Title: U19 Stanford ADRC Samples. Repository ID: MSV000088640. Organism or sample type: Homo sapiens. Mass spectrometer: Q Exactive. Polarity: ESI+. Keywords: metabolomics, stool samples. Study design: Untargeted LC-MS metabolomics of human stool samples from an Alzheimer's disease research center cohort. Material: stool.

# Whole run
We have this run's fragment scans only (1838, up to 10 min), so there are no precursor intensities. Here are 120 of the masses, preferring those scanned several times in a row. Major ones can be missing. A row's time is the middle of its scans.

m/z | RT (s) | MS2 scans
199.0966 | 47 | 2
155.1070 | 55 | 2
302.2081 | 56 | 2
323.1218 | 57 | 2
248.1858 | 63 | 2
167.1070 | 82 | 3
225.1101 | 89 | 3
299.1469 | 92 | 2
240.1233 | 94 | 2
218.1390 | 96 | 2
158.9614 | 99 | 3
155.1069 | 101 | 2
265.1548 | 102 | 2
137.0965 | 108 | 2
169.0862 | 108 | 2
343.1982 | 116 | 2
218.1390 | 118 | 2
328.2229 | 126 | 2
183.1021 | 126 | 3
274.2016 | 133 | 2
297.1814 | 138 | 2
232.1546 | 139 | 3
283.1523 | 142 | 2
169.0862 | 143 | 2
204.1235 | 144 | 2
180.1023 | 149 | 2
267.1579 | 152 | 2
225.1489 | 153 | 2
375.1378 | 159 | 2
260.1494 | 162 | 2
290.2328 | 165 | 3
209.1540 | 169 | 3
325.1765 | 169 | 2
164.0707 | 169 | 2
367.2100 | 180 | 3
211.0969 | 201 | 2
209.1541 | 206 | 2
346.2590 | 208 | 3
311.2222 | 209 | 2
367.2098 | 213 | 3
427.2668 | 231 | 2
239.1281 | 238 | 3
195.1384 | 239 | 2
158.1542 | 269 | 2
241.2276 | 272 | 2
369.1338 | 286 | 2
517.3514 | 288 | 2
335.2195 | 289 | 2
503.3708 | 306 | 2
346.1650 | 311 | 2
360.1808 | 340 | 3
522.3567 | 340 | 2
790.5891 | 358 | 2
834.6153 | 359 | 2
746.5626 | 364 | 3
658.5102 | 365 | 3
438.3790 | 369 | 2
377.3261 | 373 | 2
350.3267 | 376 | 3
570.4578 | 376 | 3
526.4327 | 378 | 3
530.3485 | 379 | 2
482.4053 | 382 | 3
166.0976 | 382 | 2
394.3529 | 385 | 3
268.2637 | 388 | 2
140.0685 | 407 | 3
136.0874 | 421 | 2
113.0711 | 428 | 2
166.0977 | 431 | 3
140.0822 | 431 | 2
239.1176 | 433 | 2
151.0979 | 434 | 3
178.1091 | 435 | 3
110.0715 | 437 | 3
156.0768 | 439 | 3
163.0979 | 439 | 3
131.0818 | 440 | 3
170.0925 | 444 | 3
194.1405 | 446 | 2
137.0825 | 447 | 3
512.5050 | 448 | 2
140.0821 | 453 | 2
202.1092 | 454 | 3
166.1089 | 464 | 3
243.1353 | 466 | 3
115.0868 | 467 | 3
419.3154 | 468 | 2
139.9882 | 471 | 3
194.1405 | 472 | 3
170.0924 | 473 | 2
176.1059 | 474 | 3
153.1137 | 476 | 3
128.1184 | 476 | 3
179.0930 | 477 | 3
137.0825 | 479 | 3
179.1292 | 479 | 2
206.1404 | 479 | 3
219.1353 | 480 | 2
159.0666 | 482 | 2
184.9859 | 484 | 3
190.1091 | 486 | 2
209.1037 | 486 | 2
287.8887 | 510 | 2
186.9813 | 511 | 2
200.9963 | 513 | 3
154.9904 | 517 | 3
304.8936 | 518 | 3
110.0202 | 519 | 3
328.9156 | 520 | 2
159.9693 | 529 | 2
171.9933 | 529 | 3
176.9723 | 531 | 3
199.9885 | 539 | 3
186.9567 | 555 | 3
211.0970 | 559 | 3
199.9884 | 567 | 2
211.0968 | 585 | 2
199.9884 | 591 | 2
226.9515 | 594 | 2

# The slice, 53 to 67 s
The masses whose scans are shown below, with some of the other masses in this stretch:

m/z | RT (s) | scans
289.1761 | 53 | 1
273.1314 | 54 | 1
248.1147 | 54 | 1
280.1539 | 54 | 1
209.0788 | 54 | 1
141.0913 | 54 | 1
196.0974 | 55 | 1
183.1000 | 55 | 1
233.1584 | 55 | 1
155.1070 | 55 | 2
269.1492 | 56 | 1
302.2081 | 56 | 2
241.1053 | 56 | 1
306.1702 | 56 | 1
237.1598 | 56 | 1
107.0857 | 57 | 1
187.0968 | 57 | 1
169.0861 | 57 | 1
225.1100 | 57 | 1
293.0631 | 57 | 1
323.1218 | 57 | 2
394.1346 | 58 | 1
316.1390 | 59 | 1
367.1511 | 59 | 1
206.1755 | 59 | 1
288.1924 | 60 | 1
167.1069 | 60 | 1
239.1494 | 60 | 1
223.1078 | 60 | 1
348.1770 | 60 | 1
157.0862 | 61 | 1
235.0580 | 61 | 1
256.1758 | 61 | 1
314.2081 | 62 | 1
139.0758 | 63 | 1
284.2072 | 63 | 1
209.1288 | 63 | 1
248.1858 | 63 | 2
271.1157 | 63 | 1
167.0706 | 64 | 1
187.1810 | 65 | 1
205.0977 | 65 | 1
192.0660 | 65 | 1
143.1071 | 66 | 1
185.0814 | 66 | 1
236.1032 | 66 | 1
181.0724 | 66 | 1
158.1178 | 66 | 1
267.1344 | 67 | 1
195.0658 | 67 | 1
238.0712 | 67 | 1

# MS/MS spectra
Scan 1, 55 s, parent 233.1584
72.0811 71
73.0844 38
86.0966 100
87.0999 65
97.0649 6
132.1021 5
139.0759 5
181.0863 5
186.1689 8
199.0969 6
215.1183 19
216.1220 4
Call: Ion formula C11H22NO4+; adduct and structure open. What was isolated is the M+1 isotope of that ion.

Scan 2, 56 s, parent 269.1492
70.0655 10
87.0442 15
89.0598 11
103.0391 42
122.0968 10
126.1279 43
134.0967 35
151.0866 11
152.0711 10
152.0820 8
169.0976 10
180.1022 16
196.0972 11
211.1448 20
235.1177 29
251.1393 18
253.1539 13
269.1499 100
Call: Best ion formula, uncertain: C13H21N2O4+. This scan alone may not settle the call.

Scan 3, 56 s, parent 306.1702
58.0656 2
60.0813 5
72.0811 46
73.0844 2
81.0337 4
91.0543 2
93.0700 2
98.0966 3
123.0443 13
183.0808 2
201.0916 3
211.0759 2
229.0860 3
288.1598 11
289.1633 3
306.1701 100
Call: Assigned product ions: 288.1598 C17H22NO3+, 123.0443 C7H7O2+, 72.0811 C4H10N+, 60.0813 C3H10N+. Best ion formula, uncertain: C17H24NO4+.

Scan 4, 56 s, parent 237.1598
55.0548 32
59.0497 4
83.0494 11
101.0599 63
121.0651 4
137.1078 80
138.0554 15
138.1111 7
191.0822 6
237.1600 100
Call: Assigned ions: 137.1078 C8H13N2+, 101.0599 C5H9O2+, 55.0548 C4H7+. Ion formula C13H21N2O2+; adduct and structure open.

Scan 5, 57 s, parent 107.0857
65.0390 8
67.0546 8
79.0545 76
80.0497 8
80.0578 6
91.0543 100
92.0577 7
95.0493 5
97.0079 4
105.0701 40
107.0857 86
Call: Ion formula C8H11+; adduct and structure open.

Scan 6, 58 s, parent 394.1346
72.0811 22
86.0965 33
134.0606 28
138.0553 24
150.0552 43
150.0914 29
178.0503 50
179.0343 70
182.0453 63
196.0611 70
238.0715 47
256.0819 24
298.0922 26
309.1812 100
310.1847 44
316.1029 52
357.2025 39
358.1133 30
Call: Assigned ions: 316.1029 C13H18NO8+, 196.0611 C9H10NO4+, 182.0453 C8H8NO4+, 179.0343 C9H7O4+, 178.0503 C9H8NO3+, 150.0552 C8H8NO2+. C15H24NO11+; most likely C15H23NO11 as [M+H]+. No structure assigned.
Chance of each structure for C15H23NO11 [M+H]+: CC(=O)NC1C(O)CC(O)(C(=O)O)OC1C(OC(C)=O)C(O)COC(C)=O 23% | CC(=O)NC1C(O)CC(O)(C(=O)O)OC1C(O)C(COC(C)=O)OC(C)=O 6% | CC(=O)OCC(O)C(O)C1OC(O)(C(=O)O)C(C(C)=O)C(OC(C)=O)C1N 4% | CC(=O)NC(C(O)CC(=O)C(=O)O)C(O)C(O)C(COC(C)=O)OC(C)=O 4% | CC(=O)NC(C(O)CC(=O)C(=O)O)C(O)C(OC(C)=O)C(O)COC(C)=O 4% | something else 59%

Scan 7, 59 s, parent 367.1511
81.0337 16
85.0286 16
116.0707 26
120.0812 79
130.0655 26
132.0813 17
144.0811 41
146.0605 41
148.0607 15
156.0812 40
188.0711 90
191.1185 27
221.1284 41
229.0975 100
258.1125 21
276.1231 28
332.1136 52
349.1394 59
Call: C17H23N2O7+; most likely C17H22N2O7 as [M+H]+. No structure assigned.
Chance of each structure for C17H22N2O7 [M+H]+: 1-beta-D-Glucopyranosyl-L-tryptophan, NC(Cc1cn(C2OC(CO)C(O)C(O)C2O)c2ccccc12)C(=O)O 9% | Tryptophan 2-C-mannoside, NC(Cc1c(C2OC(CO)C(O)C(O)C2O)[nH]c2ccccc12)C(=O)O 6% | something else 85%

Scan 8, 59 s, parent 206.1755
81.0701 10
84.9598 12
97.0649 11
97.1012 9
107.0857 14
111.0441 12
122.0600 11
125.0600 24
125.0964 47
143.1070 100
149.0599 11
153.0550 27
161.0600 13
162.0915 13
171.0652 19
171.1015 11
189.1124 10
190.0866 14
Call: C10H24NO3+; most likely C10H20O3 as [M+NH4]+. No structure assigned.

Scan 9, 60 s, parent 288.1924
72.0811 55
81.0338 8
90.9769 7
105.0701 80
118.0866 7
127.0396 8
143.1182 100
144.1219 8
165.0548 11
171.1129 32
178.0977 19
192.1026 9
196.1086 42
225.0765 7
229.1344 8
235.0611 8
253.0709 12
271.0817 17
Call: C13H26N3O4+; most likely C13H25N3O4 as [M+H]+. No structure assigned. This scan alone may not settle the call.
Chance of each structure for C13H25N3O4 [M+H]+: Ala-Val-Val, CC(N)C(=O)NC(C(=O)NC(C(=O)O)C(C)C)C(C)C 41% | something else 59%

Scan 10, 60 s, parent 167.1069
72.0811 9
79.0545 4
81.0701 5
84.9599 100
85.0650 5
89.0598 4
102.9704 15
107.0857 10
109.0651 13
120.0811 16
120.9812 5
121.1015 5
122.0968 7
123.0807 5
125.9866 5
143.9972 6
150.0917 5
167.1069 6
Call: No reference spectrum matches. No formula scored well. Losses from the precursor: C2H4O2 to 107.0857. By mass alone: 122.0968 C8H12N+, 120.0811 C8H10N+, 109.0651 C7H9O+, 107.0857 C8H11+, 72.0811 C4H10N+. Possible markers: 120.0811 (phenylalanine immonium).

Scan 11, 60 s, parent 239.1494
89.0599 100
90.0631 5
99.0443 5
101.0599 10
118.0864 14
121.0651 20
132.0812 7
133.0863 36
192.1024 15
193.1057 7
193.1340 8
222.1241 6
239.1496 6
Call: Assigned product ions: 133.0863 C6H13O3+, 121.0651 C8H9O+, 89.0599 C4H9O2+. Ion formula C10H23O6+; adduct and structure open. Possibly formed in the source.

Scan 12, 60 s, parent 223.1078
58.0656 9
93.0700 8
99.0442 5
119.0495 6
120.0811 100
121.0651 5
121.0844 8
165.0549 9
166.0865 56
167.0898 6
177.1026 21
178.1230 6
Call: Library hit: Glycyl-L-phenylalanine; C11H14N2O3; [M+H]+; c1cccc(CC(NC(=O)CN)C(=O)O)c1.

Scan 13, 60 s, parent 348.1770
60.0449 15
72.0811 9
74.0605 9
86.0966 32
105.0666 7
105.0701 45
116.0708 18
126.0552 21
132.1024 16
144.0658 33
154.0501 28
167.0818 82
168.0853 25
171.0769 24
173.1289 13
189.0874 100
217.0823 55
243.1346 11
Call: C14H26N3O7+; most likely C14H25N3O7 as [M+H]+. No structure assigned.

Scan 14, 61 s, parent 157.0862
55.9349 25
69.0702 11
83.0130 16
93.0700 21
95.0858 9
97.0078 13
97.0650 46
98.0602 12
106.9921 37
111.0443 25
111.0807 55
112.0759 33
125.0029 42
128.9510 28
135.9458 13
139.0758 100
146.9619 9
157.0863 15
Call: C8H13O3+; most likely C8H12O3 as [M+H]+. No structure assigned.

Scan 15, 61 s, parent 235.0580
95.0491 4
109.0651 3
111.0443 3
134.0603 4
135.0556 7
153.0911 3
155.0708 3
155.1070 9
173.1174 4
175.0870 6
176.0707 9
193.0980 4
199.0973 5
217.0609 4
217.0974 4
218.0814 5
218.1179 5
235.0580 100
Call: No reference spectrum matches. No formula scored well. By mass alone: 155.0708 C8H11O3+, 111.0443 C6H7O2+, 109.0651 C7H9O+, 95.0491 C6H7O+.

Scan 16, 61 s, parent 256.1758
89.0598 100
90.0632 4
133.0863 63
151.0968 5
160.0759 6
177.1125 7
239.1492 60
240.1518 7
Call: Best structure, with high confidence: pentaethylene glycol, OCCOCCOCCOCCOCCO (C10H22O6, [M+NH4]+).
Chance of each structure for C10H22O6 [M+NH4]+: pentaethylene glycol, OCCOCCOCCOCCOCCO 91% | something else 9%

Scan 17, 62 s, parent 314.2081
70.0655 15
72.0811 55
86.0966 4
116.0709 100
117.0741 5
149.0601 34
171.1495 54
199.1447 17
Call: [M+H]+ of C15H27N3O4; a weak lead is Val-Val-Pro, CC(C)C(N)C(=O)NC(C(=O)N1CCCC1C(=O)O)C(C)C or something close to it.

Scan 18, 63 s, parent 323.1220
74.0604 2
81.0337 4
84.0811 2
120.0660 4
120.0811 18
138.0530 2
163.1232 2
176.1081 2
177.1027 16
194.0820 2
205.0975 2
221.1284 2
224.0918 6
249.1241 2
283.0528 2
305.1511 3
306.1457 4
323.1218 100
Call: Best ion formula, uncertain: C13H20N2NaO6+. This ion alone may not settle the call.

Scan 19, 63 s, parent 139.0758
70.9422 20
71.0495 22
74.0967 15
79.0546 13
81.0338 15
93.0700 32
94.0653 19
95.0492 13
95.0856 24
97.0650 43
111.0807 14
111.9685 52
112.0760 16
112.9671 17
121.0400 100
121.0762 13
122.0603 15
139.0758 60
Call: Appears at about the same time as scan 14, and the two masses fit one molecule, C8H12O3, as [M+H]+ there and [M+H-H2O]+ here. That would make the ion C8H11O2+.

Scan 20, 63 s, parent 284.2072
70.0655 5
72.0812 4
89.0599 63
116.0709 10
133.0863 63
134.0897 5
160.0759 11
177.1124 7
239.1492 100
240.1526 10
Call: [M+NH4]+ of C12H26O6; best candidate, uncertain: 3,6,9,12,15-Pentaoxaheptadecan-1-ol, CCOCCOCCOCCOCCOCCO.
Chance of each structure for C12H26O6 [M+NH4]+: 3,6,9,12,15-Pentaoxaheptadecan-1-ol, CCOCCOCCOCCOCCOCCO 53% | something else 47%

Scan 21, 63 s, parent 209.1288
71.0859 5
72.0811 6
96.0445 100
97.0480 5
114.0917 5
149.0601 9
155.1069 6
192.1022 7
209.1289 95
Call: Ion formula C11H17N2O2+; adduct and structure open.

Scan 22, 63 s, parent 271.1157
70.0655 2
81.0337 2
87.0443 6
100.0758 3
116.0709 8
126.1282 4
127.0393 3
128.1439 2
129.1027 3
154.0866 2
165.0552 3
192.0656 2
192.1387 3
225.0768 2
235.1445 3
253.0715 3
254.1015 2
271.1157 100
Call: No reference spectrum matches. No formula scored well. By mass alone: 129.1027 C6H13N2O+, 116.0709 C5H10NO2+, 100.0758 C5H10NO+, 87.0443 C4H7O2+, 70.0655 C4H8N+. Possible markers: 70.0655 (proline immonium).

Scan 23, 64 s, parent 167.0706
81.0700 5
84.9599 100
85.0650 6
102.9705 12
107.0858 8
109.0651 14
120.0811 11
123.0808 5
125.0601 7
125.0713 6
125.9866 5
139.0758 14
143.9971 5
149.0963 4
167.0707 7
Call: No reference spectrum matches. No formula scored well. Losses from the precursor: CO to 139.0758. By mass alone: 139.0758 C8H11O2+, 125.0601 C7H9O2+, 109.0651 C7H9O+, 107.0858 C8H11+, 85.0650 C5H9O+.

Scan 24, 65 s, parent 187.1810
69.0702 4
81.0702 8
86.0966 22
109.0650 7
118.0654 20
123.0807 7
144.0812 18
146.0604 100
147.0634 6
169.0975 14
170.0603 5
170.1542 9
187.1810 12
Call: C10H23N2O+; most likely C10H22N2O as [M+H]+. No structure assigned. Some main peaks are unassigned, so the spectrum may be mixed.

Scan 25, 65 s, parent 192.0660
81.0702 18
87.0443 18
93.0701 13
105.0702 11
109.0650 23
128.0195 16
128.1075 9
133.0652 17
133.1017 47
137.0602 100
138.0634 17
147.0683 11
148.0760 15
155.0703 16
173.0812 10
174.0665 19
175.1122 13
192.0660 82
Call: Best ion formula, uncertain: C10H10NO3+. Possibly formed in the source.

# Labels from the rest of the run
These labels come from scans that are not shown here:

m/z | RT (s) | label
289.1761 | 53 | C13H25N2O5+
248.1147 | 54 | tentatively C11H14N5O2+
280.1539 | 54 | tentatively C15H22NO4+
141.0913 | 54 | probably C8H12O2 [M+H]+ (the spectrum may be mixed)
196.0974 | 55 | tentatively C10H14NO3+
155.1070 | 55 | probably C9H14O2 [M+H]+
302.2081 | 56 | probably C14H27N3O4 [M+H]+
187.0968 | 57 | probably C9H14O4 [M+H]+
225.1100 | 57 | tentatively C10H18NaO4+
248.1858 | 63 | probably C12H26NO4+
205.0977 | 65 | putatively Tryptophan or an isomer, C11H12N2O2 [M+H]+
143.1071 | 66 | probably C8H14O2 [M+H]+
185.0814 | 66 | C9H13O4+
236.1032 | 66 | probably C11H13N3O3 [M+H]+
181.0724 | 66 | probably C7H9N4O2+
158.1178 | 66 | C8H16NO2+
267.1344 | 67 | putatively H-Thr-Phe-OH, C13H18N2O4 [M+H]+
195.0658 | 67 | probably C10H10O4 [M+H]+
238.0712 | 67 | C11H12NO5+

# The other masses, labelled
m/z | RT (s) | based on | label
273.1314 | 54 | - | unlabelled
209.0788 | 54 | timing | probably [M+Na]+ of the molecule that gives 187.0968 (C9H14O4)
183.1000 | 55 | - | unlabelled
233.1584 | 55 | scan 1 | perhaps an isotope peak of C11H22NO4+
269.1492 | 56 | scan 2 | tentatively C13H21N2O4+
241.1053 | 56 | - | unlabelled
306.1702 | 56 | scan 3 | tentatively C17H24NO4+
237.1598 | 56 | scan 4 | C13H21N2O2+
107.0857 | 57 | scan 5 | C8H11+
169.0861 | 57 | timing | probably [M+H-H2O]+ of the molecule that gives 187.0968 (C9H14O4)
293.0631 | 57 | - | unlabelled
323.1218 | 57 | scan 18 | tentatively C13H20N2NaO6+
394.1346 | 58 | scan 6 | probably C15H23NO11 [M+H]+
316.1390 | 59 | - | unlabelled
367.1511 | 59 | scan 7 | probably C17H22N2O7 [M+H]+
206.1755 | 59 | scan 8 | probably C10H20O3 [M+NH4]+
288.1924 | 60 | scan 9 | probably C13H25N3O4 [M+H]+
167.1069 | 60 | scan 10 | unlabelled
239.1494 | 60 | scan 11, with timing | probably [M+H]+ of the molecule that gives 256.1758 (pentaethylene glycol), usually a lab contaminant
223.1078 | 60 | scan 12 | putatively Glycyl-L-phenylalanine, C11H14N2O3 [M+H]+
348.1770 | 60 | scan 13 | probably C14H25N3O7 [M+H]+
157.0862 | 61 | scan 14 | probably C8H12O3 [M+H]+
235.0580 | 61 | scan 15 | unlabelled
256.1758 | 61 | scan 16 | pentaethylene glycol, C10H22O6 [M+NH4]+, usually a lab contaminant
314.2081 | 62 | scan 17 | tentatively Val-Val-Pro or an isomer, C15H27N3O4 [M+H]+
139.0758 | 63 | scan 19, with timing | probably [M+H-H2O]+ of the molecule that gives 157.0862 (C8H12O3)
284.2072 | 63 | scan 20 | tentatively 3,6,9,12,15-Pentaoxaheptadecan-1-ol, C12H26O6 [M+NH4]+, usually a lab contaminant
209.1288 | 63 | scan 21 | C11H17N2O2+
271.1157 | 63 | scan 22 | unlabelled
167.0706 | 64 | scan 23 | unlabelled
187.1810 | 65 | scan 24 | probably C10H22N2O [M+H]+ (the spectrum may be mixed)
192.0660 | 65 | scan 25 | tentatively C10H10NO3+

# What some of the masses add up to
- At 57 s, 3 masses probably come from one molecule, C9H14O4: 187.0968 [M+H]+, 209.0788 [M+Na]+ and 169.0861 [M+H-H2O]+.
- At 61 s, 2 masses probably come from one molecule, C8H12O3: 157.0862 [M+H]+ and 139.0758 [M+H-H2O]+.
- At 61 s, 2 masses probably come from one molecule, pentaethylene glycol (C10H22O6), usually a lab contaminant: 256.1758 [M+NH4]+ and 239.1494 [M+H]+.